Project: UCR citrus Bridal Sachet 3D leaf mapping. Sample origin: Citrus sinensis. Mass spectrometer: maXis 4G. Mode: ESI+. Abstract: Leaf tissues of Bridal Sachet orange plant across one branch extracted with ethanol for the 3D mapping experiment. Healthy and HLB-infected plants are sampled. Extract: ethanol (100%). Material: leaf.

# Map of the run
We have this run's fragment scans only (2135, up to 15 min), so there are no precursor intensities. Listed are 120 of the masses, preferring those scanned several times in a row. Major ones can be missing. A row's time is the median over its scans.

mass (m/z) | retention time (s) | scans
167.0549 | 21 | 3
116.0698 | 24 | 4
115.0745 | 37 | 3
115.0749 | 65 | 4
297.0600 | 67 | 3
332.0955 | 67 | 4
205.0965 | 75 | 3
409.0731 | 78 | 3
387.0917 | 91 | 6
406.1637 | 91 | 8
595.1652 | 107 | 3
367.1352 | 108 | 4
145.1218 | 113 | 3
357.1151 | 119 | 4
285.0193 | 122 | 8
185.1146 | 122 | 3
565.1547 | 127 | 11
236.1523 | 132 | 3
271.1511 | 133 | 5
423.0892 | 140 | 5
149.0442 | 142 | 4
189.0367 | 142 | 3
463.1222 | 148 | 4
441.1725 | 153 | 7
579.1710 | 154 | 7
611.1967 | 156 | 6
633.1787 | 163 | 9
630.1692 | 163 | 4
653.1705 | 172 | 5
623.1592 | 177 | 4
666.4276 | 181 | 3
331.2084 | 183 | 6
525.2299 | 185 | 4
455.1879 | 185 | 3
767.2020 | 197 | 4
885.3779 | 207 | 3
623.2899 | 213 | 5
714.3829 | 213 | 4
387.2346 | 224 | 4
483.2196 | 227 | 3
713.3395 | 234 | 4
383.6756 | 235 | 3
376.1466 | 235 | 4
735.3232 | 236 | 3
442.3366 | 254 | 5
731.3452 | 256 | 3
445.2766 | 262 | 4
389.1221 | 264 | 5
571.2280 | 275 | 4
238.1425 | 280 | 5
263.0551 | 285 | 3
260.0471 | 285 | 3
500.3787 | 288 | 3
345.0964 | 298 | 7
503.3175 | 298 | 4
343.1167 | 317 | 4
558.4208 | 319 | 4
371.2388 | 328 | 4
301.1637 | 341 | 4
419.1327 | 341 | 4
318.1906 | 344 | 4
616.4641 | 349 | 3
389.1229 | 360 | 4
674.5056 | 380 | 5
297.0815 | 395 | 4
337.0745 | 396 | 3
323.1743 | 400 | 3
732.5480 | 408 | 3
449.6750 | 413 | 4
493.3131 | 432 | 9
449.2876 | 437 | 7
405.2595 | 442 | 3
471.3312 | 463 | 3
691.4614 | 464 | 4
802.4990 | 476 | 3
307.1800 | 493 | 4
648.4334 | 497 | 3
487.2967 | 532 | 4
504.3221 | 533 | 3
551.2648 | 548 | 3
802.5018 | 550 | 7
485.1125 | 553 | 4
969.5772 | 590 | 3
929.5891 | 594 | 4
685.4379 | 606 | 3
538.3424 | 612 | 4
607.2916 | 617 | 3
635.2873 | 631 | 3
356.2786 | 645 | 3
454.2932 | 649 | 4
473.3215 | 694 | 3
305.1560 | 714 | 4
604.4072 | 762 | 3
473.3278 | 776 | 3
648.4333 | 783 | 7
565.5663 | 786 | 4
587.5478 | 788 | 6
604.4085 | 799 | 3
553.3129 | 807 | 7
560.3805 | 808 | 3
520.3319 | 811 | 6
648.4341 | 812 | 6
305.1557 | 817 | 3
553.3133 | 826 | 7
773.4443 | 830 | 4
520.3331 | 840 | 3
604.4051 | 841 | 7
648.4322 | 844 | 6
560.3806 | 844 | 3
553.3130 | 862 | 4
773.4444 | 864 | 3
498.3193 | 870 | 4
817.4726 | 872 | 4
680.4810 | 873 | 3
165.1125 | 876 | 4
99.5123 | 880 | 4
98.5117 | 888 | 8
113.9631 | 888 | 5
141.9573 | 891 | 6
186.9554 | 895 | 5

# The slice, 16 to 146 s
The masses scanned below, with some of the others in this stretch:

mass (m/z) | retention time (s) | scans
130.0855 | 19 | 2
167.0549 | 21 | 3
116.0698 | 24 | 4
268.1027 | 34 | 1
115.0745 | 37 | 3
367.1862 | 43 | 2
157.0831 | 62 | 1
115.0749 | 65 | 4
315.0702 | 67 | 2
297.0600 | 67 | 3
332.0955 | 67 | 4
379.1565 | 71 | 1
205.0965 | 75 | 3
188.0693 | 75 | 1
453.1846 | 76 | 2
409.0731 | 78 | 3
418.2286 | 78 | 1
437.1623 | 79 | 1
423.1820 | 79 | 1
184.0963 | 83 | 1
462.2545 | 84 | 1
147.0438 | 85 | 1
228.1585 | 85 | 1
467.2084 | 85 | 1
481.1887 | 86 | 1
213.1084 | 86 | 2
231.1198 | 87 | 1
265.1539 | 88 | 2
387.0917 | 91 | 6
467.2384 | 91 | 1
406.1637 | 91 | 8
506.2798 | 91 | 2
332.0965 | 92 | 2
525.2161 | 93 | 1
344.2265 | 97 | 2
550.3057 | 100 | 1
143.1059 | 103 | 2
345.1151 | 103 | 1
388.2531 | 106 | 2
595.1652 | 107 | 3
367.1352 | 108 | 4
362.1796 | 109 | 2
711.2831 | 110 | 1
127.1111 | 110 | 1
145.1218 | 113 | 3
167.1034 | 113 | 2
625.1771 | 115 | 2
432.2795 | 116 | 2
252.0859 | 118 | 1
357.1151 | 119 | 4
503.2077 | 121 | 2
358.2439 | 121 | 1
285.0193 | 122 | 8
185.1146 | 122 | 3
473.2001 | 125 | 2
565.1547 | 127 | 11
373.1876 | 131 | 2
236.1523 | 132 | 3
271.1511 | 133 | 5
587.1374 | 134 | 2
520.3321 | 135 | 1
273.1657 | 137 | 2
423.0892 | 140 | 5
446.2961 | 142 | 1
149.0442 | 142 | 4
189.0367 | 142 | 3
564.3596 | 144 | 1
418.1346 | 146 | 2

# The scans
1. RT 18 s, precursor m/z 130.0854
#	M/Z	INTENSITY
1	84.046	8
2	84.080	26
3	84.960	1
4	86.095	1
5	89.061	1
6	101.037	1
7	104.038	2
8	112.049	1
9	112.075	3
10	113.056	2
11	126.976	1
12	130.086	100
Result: Tentatively Pipecolic acid, O=C(O)C1CCCCN1 (C6H11NO2, [M+H]+). A better scan would help confirm this.
Peak assignments: 130.086 C6H12NO2+ (precursor) | 112.075 C6H10NO+ (H2O lost) | 89.061 C4H9O2+ (C2H3N lost) | 86.095 C5H12N+ (CO2 lost) | 84.080 C5H10N+ (CH2O2 lost)
Possible structures for C6H11NO2 [M+H]+ (probability): Pipecolic acid, O=C(O)C1CCCCN1: 0.57 | something else: 0.43

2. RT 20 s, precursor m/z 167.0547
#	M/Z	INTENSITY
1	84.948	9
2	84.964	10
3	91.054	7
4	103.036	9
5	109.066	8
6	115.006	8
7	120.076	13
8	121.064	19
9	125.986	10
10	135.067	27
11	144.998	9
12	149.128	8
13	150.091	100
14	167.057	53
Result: By mass alone: 109.066 C7H9O+.

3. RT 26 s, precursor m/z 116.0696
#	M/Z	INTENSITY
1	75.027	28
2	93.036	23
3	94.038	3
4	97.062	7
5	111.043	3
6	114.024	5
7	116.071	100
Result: Tentative composition C5H10NO2+.

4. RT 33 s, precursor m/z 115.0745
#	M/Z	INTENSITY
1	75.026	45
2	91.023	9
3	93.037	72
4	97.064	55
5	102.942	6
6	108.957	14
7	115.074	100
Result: Ion C6H11O2+, likely [M+H]+ of C6H10O2; structure open.

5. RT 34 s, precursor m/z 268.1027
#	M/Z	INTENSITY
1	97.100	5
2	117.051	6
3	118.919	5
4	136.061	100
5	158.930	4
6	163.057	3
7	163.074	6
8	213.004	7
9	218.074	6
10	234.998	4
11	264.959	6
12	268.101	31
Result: Tentatively Adenosine, Nc1ncnc2c1ncn2C1OC(CO)C(O)C1O or a related isomer (C10H13N5O4, [M+H]+). A better scan would help confirm this.
Peak assignments: 268.101 C10H14N5O4+ (precursor) | 97.100 C7H13+
Possible structures for C10H13N5O4 [M+H]+ (probability): Adenosine, Nc1ncnc2c1ncn2C1OC(CO)C(O)C1O: 0.47 | 5-[(6-aminopurin-9-yl)methyl]oxolane-2,3,4-triol, Nc1ncnc2c1ncn2CC1OC(O)C(O)C1O: 0.03 | something else: 0.50

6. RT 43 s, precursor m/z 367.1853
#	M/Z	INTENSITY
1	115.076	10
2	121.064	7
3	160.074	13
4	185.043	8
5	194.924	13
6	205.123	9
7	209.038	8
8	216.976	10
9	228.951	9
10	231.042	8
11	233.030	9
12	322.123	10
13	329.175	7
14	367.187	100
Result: The ion is C18H27N2O6+. A better scan would help confirm this.

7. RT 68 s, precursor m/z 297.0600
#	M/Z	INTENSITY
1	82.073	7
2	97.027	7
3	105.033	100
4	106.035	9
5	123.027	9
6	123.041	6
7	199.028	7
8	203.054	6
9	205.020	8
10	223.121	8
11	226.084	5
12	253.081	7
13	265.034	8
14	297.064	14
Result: Ion C13H13O8+, likely [M+H]+ of C13H12O8; structure open. A better scan would help confirm this.
Peak assignments: 265.034 C12H9O7+ (CH4O lost) | 123.027 C3H7O5+ | 105.033 C7H5O+ | 97.027 C5H5O2+
Possible structures for C13H12O8 [M+H]+ (probability): 2-(2-benzoyloxy-2-oxoethyl)-2-hydroxybutanedioic acid, O=C(O)CC(O)(CC(=O)OC(=O)c1ccccc1)C(=O)O: 0.08 | 2-benzoyloxypropane-1,2,3-tricarboxylic acid, O=C(O)CC(CC(=O)O)(OC(=O)c1ccccc1)C(=O)O: 0.05 | something else: 0.87

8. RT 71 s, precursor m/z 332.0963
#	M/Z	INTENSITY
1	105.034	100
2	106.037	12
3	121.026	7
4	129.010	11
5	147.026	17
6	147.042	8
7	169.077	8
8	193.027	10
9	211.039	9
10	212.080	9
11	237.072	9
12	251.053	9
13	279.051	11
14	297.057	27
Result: Ion C13H18NO9+, likely [M+NH4]+ of C13H14O9; structure open. A better scan would help confirm this.
Peak assignments: 297.057 C13H13O8+ (H2O + NH3 lost) | 279.051 C13H11O7+ (2 H2O + NH3 lost) | 251.053 C12H11O6+ | 105.034 C7H5O+
Possible structures for C13H14O9 [M+NH4]+ (probability): 2-benzoyloxy-3,4,5-trihydroxyhexanedioic acid, O=C(OC(C(=O)O)C(O)C(O)C(O)C(=O)O)c1ccccc1: 0.45 | O=C(OC(C(O)C(=O)O)C(O)C(O)C(=O)O)c1ccccc1 (in silico): 0.04 | something else: 0.51

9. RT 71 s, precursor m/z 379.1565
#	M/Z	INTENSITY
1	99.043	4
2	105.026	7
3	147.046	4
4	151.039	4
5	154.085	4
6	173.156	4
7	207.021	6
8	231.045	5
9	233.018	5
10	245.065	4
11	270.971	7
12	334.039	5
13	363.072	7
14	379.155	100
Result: The ion is C14H28NaO10+. Another ion of the same compound would help confirm this.

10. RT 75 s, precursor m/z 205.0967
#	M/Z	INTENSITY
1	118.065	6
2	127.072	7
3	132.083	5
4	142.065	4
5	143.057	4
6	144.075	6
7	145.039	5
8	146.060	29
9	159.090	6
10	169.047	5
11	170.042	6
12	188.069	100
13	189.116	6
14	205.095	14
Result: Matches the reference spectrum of Tryptophan. Formula C11H12N2O2, ion [M+H]+, structure NC(Cc1c[nH]c2ccccc12)C(=O)O. Alternative with the same formula: O=C(O)CNCc1c[nH]c2ccccc12.
Peak assignments: 205.095 C11H13N2O2+ (precursor) | 188.069 C11H10NO2+ (NH3 lost) | 159.090 C10H11N2+ (CH2O2 lost) | 146.060 C9H8NO+ (C2H5NO lost) | 118.065 C8H8N+ (C3H5NO2 lost)

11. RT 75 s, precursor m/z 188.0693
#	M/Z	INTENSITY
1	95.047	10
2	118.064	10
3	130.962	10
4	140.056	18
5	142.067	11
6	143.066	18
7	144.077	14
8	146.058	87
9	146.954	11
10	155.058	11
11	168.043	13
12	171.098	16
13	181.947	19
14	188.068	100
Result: Elutes with scan 10, and together they fit one molecule, C11H12N2O2, as [M+H]+ there and [M+H-NH3]+ here. The ion is then C11H10NO2+.

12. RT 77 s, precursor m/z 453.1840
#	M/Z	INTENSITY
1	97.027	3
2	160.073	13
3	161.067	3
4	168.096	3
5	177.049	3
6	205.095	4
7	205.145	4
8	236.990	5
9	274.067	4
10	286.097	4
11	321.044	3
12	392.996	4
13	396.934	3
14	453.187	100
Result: Ion C21H29N2O9+, likely [M+H]+ of C21H28N2O9; structure open. A better scan would help confirm this.
Peak assignments: 453.187 C21H29N2O9+ (precursor) | 205.095 C11H13N2O2+ | 177.049 C5H9N2O5+ | 97.027 C5H5O2+
Possible structures for C21H28N2O9 [M+H]+ (probability): CN(C)CCc1c[nH]c2ccc(OC3OC(COC(=O)CC(=O)O)C(O)C(O)C3O)cc12 (in silico): 0.10 | CN(C)CCc1c[nH]c2cccc(OC3OC(COC(=O)CC(=O)O)C(O)C(O)C3O)c12 (in silico): 0.05 | something else: 0.85

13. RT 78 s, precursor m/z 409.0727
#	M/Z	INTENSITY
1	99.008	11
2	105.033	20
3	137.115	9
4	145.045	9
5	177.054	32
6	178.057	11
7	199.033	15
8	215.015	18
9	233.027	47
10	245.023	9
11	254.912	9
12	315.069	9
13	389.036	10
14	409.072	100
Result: The ion is C16H18NaO11+. A better scan would help confirm this.

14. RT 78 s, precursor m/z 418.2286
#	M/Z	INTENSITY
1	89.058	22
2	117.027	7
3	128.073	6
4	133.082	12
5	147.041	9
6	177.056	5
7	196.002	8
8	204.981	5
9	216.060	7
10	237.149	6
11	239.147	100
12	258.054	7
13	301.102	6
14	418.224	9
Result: Ion C16H36NO11+, likely [M+NH4]+ of C16H32O11; structure open. Class: Organooxygen compounds. A better scan would help confirm this.
Peak assignments: 418.224 C16H36NO11+ (precursor) | 239.147 C10H23O6+ | 237.149 C14H21O3+ | 89.058 C4H9O2+
Possible structures for C16H32O11 [M+NH4]+ (probability): OCCOCCOCCOCCOCCOC1OC(CO)C(O)C(O)C1O (in silico): 0.18 | something else: 0.82

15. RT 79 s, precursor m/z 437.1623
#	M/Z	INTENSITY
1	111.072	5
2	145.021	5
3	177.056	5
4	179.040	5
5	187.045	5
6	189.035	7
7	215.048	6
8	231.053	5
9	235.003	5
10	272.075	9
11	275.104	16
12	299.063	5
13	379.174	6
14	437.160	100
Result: The ion is C16H30NaO12+. Another ion of the same compound would help confirm this.

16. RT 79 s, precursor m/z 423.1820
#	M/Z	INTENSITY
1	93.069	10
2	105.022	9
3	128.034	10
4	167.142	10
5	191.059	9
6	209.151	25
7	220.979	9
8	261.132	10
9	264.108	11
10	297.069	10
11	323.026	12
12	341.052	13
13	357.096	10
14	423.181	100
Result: Elutes with scan 14, and together they fit one molecule, C16H32O11, as [M+NH4]+ there and [M+Na]+ here. That would make the ion C16H32NaO11+.

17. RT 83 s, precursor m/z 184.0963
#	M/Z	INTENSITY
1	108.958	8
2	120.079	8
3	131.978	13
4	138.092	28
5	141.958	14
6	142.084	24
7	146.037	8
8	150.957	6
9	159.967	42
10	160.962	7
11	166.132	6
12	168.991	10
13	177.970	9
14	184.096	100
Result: Tentative composition C9H14NO3+.

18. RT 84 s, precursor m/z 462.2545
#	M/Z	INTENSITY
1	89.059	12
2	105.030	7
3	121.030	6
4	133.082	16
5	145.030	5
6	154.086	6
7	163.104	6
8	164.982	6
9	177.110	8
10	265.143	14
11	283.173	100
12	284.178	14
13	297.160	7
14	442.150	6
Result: Ion C18H40NO12+, likely [M+NH4]+ of C18H36O12; structure open. Class: Organooxygen compounds. A better scan would help confirm this.
Peak assignments: 283.173 C12H27O7+ | 177.110 C8H17O4+ | 154.086 C8H12NO2+ | 89.059 C4H9O2+
Possible structures for C18H36O12 [M+NH4]+ (probability): OCCOCCOCCOCCOCCOCCOC1OC(CO)C(O)C(O)C1O (in silico): 0.18 | something else: 0.82

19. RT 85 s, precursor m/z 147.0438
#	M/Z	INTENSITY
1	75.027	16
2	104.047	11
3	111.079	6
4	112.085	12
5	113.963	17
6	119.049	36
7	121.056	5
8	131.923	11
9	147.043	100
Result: Tentative composition C9H7O2+.

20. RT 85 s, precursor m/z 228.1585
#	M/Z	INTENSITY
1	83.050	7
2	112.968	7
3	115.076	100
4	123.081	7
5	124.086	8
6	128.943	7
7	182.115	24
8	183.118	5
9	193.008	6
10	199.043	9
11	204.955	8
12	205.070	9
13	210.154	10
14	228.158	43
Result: Tentative composition C12H22NO3+.
Peak assignments: 228.158 C12H22NO3+ (precursor) | 123.081 C8H11O+ | 115.076 C6H11O2+ | 83.050 C5H7O+

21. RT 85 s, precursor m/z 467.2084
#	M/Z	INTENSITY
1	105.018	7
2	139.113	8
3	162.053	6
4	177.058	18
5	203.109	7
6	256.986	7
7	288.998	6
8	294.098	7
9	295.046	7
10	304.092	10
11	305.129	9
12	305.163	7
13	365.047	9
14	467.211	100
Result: Appears at about the same time as scan 18, and together they fit one molecule, C18H36O12, as [M+NH4]+ there and [M+Na]+ here. That would make the ion C18H36NaO12+.

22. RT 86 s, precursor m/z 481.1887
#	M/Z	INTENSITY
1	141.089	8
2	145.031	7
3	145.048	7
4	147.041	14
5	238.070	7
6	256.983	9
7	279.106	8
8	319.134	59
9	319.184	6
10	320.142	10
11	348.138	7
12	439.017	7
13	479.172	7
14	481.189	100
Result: Tentative composition C18H34NaO13+. Another ion of the same compound would help confirm this.
Peak assignments: 481.189 C18H34NaO13+ (precursor) | 319.134 C12H24NaO8+ | 145.048 C6H9O4+

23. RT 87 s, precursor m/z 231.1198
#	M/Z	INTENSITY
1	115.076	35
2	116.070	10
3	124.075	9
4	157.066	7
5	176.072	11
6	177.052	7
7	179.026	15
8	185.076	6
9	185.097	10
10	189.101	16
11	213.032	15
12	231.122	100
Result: Neutral losses: C2H6O to 185.076.

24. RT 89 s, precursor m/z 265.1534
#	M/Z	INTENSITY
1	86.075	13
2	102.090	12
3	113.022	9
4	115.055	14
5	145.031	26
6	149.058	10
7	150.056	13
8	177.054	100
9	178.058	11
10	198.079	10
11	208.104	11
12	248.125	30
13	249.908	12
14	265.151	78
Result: Tentatively Feruloylputrescine, COc1cc(C=CC(=O)NCCCCN)ccc1O (C14H20N2O3, [M+H]+).
Peak assignments: 265.151 C14H21N2O3+ (precursor) | 177.054 C10H9O3+ (C4H12N2 lost) | 149.058 C9H9O2+ | 115.055 C9H7+ | 113.022 C5H5O3+ | 102.090 C5H12NO+
Possible structures for C14H20N2O3 [M+H]+ (probability): Feruloylputrescine, COc1cc(C=CC(=O)NCCCCN)ccc1O: 0.56 | COc1ccc(C=CC(=O)NCCCCN)cc1O: 0.24 | something else: 0.20

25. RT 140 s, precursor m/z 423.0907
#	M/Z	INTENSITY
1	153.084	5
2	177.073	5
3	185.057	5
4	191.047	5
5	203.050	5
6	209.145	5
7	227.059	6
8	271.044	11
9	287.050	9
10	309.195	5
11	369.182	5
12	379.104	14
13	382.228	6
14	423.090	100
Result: Tentative composition C17H20NaO11+. A better scan would help confirm this.

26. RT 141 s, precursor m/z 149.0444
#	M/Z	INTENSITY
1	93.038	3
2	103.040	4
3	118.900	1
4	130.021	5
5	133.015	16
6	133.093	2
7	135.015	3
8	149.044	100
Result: Tentative composition C5H9O5+. A better scan would help confirm this.

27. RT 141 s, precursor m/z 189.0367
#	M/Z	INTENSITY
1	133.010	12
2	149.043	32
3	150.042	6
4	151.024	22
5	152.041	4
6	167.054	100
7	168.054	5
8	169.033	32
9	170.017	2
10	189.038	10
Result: Likely siloxane background ion.

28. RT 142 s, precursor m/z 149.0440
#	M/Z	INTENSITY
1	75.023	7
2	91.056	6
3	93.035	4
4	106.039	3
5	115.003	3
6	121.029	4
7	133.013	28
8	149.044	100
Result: Tentative composition C5H9O5+. A better scan would help confirm this.
Peak assignments: 149.044 C5H9O5+ (precursor) | 133.013 C4H5O5+ (CH4 lost) | 115.003 C4H3O4+
Possible structures for C5H8O5 [M+H]+ (probability): Ribono-1,4-lactone, O=C1OC(CO)C(O)C1O: 0.13 | something else: 0.87

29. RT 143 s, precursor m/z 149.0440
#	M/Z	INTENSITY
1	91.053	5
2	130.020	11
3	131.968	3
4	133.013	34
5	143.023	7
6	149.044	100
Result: Tentative composition C5H9O5+. A better scan would help confirm this.
Peak assignments: 149.044 C5H9O5+ (precursor) | 133.013 C4H5O5+ (CH4 lost)
Possible structures for C5H8O5 [M+H]+ (probability): Ribono-1,4-lactone, O=C1OC(CO)C(O)C1O: 0.13 | something else: 0.87

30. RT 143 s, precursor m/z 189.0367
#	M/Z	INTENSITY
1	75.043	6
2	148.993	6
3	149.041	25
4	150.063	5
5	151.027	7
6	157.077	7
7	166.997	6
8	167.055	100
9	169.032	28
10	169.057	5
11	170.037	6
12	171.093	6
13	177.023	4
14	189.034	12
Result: Likely siloxane background ion.

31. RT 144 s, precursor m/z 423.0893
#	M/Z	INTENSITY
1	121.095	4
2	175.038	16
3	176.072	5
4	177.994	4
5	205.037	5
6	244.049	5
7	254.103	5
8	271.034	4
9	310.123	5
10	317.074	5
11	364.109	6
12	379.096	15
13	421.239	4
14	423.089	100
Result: Tentative composition C17H20NaO11+. A better scan would help confirm this.

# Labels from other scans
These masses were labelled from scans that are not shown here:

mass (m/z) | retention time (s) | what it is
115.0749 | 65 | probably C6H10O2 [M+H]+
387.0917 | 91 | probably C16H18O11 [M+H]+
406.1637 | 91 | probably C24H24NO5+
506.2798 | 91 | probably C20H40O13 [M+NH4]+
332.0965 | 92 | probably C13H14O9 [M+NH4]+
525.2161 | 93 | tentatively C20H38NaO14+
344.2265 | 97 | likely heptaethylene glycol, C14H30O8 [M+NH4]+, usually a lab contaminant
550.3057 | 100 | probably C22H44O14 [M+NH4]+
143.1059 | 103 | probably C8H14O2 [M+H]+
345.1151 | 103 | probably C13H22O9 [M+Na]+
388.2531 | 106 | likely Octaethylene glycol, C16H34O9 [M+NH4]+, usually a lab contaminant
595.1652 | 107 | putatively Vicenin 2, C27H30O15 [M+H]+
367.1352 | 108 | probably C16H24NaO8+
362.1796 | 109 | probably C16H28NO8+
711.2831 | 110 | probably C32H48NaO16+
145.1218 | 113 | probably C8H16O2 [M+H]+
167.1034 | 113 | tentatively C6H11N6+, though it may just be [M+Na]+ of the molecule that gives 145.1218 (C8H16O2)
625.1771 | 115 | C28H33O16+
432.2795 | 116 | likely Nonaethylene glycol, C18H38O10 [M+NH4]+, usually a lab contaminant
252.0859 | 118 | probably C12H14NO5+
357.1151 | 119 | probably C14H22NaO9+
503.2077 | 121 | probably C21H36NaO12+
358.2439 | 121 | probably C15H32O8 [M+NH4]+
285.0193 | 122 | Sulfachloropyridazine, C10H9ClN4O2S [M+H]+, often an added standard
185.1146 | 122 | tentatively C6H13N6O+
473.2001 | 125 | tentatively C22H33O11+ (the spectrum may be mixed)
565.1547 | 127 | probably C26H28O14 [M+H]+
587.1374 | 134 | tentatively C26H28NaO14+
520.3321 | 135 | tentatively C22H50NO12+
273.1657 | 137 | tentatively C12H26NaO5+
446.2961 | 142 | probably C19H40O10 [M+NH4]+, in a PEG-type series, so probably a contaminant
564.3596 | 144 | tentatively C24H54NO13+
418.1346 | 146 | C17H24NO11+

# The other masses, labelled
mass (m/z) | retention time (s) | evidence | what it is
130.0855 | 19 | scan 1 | tentatively Pipecolic acid, C6H11NO2 [M+H]+
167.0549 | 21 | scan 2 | unknown
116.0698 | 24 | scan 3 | tentatively C5H10NO2+
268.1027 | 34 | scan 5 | tentatively Adenosine or an isomer, C10H13N5O4 [M+H]+
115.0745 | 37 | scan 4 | probably C6H10O2 [M+H]+
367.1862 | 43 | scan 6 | probably C18H27N2O6+
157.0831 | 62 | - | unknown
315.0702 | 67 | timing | probably [M+H]+ of the molecule that gives 332.0955 (C13H14O9)
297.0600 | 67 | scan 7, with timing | probably [M+H-H2O]+ of the molecule that gives 332.0955 (C13H14O9)
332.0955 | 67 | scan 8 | probably C13H14O9 [M+NH4]+
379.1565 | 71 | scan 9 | probably C14H28NaO10+
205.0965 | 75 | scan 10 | putatively Tryptophan or an isomer, C11H12N2O2 [M+H]+
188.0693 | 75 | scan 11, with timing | probably [M+H-NH3]+ of the molecule that gives 205.0965 (putatively Tryptophan or an isomer)
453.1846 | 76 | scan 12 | probably C21H28N2O9 [M+H]+
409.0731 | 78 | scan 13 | probably C16H18NaO11+
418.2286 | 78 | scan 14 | probably C16H32O11 [M+NH4]+
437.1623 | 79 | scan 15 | probably C16H30NaO12+
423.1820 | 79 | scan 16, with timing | probably [M+Na]+ of the molecule that gives 418.2286 (C16H32O11)
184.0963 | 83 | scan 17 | tentatively C9H14NO3+
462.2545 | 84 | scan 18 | probably C18H36O12 [M+NH4]+
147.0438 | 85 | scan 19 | tentatively C9H7O2+
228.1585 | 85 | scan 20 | tentatively C12H22NO3+
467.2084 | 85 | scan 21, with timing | probably [M+Na]+ of the molecule that gives 462.2545 (C18H36O12)
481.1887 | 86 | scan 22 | tentatively C18H34NaO13+
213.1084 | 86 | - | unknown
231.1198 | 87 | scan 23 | unknown
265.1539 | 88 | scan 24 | tentatively Feruloylputrescine, C14H20N2O3 [M+H]+
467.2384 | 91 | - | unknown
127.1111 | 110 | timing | probably [M+H-H2O]+ of the molecule that gives 145.1218 (C8H16O2)
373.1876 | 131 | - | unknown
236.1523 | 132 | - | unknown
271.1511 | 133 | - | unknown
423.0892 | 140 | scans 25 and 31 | tentatively C17H20NaO11+
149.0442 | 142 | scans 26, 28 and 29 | tentatively C5H9O5+
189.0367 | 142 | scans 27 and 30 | probably a siloxane background ion

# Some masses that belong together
- At 67 s, 3 masses probably come from one molecule, C13H14O9: 332.0955 [M+NH4]+, 315.0702 [M+H]+ and 297.0600 [M+H-H2O]+.
- At 75 s, 2 masses probably come from one molecule, putatively Tryptophan or an isomer (C11H12N2O2): 205.0965 [M+H]+ and 188.0693 [M+H-NH3]+.
- At 78 s, 2 masses probably come from one molecule, C16H32O11: 418.2286 [M+NH4]+ and 423.1820 [M+Na]+.
- At 84 s, 2 masses probably come from one molecule, C18H36O12: 462.2545 [M+NH4]+ and 467.2084 [M+Na]+.
- At 113 s, 2 masses probably come from one molecule, C8H16O2: 145.1218 [M+H]+ and 127.1111 [M+H-H2O]+.